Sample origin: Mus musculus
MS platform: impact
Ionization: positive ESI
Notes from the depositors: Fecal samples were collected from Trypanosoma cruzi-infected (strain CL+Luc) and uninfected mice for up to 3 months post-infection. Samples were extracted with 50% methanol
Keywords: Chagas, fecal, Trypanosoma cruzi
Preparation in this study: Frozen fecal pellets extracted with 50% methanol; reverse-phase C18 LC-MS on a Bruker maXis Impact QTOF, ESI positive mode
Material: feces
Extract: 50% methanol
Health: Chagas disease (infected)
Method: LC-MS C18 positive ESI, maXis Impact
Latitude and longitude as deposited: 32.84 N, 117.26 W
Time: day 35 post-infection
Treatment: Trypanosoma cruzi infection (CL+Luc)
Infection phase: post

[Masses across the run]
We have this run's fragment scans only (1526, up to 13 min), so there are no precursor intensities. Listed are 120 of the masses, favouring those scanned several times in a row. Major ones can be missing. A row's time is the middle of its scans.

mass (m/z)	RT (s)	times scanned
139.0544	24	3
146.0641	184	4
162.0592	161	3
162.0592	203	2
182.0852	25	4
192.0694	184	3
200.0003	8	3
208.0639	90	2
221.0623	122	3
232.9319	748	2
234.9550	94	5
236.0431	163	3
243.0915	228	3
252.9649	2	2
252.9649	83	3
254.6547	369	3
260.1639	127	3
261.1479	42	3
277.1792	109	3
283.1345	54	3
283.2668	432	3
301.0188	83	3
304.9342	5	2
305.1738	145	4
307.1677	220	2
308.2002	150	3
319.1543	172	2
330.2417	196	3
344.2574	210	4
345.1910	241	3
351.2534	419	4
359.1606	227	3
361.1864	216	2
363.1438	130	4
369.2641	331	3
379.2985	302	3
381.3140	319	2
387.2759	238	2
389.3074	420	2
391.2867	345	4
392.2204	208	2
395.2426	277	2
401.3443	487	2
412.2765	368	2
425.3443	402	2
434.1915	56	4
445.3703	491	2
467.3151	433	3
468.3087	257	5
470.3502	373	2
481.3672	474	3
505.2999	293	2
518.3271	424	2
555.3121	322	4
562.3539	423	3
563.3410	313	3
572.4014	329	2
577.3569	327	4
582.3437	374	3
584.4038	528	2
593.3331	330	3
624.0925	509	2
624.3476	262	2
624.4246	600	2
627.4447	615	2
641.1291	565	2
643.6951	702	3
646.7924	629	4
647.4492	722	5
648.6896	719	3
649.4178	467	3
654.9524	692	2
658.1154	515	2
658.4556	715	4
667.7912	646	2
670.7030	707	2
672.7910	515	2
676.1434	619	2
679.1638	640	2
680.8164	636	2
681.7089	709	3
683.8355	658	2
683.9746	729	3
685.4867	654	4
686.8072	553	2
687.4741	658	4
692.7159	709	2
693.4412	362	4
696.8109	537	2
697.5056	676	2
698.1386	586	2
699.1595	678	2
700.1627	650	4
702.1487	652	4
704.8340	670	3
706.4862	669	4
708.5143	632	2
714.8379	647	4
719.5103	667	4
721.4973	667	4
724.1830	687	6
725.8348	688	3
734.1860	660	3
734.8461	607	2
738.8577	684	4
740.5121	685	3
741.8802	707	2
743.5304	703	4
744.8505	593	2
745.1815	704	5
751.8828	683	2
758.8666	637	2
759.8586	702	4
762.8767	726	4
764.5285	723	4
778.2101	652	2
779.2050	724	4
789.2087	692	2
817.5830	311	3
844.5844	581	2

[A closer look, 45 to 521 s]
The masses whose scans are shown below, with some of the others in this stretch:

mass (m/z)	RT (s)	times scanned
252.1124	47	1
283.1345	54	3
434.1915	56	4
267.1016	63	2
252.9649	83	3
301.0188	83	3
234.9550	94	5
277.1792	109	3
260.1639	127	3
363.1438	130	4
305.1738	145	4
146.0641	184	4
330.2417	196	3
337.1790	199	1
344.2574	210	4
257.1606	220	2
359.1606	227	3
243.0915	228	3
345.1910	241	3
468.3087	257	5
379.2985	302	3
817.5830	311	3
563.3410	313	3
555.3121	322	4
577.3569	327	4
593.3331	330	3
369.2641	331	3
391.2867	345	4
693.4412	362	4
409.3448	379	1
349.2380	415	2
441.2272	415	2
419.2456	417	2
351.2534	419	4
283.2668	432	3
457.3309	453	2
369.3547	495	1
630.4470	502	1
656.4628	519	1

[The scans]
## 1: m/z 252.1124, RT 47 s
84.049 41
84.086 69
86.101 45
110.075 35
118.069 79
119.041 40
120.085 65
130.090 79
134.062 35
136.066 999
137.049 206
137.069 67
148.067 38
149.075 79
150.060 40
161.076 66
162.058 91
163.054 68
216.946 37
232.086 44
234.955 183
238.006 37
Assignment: Ion formula probably C10H14N5O3+. A better scan would help confirm this. Some main peaks are unassigned, so the spectrum may be mixed.

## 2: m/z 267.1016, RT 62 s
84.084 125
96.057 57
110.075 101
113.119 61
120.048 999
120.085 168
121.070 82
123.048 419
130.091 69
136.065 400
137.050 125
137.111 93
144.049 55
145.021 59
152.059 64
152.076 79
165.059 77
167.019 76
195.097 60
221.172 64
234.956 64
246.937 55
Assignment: Candidate ion formulas, none certain: C9H19N2O5S+ 0.13.

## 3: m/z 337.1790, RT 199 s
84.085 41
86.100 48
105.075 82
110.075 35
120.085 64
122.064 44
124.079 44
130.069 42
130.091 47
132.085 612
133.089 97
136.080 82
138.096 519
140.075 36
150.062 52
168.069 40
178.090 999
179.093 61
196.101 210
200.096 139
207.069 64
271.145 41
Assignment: Ion formula probably C15H26N2NaO5+. This ion alone may not settle the call. Some main peaks are unassigned, so the spectrum may be mixed.

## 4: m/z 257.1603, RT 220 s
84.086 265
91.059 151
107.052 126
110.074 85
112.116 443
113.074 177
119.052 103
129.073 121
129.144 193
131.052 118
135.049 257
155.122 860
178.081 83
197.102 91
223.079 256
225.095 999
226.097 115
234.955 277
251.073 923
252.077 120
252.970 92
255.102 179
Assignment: Unassigned.

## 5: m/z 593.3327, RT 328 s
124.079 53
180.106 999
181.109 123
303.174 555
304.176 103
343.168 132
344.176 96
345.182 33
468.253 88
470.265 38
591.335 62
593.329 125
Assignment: Composition C33H45N4O6+; not identified further.

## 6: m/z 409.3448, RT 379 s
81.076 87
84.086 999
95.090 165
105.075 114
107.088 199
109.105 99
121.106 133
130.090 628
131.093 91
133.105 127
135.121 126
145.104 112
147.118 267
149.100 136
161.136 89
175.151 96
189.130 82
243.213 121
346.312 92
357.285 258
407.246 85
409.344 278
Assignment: Ion formula probably C24H45N2O3+. Some main peaks are unassigned, so the spectrum may be mixed.

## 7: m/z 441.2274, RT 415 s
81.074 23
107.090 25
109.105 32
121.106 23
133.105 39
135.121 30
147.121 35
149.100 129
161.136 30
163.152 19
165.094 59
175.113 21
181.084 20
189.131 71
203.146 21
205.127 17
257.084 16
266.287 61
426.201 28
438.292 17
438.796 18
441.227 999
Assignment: Composition C24H34NaO6+; not identified further. A better scan would help confirm this.

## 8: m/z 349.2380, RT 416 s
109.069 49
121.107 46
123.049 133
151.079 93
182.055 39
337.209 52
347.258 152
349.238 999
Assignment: Composition C21H33O4+; not identified further. A better scan would help confirm this.

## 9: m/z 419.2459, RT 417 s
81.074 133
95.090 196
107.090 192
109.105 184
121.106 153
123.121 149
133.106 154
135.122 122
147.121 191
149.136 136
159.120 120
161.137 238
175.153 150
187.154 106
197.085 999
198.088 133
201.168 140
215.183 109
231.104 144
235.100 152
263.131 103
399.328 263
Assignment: Ion formula probably C24H35O6+. A better scan would help confirm this. Some main peaks are unassigned, so the spectrum may be mixed.

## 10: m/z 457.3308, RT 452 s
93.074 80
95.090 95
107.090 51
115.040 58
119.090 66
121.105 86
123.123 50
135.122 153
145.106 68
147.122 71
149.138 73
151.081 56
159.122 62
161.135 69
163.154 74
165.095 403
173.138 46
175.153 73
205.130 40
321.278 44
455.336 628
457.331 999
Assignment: Ion formula probably C29H45O4+. A better scan would help confirm this. Some main peaks are unassigned, so the spectrum may be mixed.

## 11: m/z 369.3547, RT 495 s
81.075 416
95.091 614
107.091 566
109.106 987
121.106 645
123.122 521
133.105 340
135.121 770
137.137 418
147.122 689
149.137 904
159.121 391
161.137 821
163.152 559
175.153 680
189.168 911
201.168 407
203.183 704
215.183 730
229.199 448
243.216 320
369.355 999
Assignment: Ion formula probably C27H45+. A better scan would help confirm this. Some main peaks are unassigned, so the spectrum may be mixed.

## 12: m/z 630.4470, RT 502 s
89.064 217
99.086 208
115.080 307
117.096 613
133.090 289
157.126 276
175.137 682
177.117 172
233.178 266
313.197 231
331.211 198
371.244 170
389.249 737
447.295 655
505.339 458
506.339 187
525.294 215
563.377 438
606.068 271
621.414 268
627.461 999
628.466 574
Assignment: Ion formula probably C36H60N3O6+. This spectrum alone may not be enough to confirm it.

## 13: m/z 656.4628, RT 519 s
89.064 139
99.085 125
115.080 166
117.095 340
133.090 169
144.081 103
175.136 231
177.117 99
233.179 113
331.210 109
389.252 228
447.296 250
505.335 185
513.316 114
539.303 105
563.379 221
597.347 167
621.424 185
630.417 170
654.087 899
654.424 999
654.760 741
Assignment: Ion formula probably C32H66NO12+. This spectrum alone may not be enough to confirm it. Some main peaks are unassigned, so the spectrum may be mixed.

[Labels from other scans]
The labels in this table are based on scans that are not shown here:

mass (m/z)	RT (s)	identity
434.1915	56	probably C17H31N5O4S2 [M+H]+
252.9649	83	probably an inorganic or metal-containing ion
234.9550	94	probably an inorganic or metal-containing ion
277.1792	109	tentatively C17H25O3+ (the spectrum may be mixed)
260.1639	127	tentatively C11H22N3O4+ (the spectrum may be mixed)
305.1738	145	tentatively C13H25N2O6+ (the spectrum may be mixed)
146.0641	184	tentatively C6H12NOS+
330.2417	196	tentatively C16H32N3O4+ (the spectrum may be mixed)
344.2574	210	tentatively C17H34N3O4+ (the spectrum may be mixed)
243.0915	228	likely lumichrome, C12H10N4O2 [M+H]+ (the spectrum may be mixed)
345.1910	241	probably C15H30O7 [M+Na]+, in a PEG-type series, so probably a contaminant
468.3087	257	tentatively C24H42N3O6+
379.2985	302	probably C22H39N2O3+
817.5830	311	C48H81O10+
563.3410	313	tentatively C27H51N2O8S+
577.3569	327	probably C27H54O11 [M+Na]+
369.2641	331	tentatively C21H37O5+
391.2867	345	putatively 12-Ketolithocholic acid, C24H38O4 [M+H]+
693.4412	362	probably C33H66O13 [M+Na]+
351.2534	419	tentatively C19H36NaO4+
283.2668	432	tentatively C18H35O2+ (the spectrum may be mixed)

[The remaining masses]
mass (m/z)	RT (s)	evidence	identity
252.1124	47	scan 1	tentatively C10H14N5O3+ (the spectrum may be mixed)
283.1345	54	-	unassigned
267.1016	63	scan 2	unassigned
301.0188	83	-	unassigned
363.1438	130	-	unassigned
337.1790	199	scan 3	tentatively C15H26N2NaO5+ (the spectrum may be mixed)
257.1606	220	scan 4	unassigned
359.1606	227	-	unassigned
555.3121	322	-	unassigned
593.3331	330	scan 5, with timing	probably C33H45N4O6+, though it may just be [M+K]+ of the molecule that gives 577.3569 (C27H54O11)
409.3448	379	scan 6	tentatively C24H45N2O3+ (the spectrum may be mixed)
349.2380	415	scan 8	probably C21H33O4+
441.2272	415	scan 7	probably C24H34NaO6+
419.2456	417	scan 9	tentatively C24H35O6+ (the spectrum may be mixed)
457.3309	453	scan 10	tentatively C29H45O4+ (the spectrum may be mixed)
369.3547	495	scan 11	tentatively C27H45+ (the spectrum may be mixed)
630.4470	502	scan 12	tentatively C36H60N3O6+
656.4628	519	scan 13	tentatively C32H66NO12+ (the spectrum may be mixed)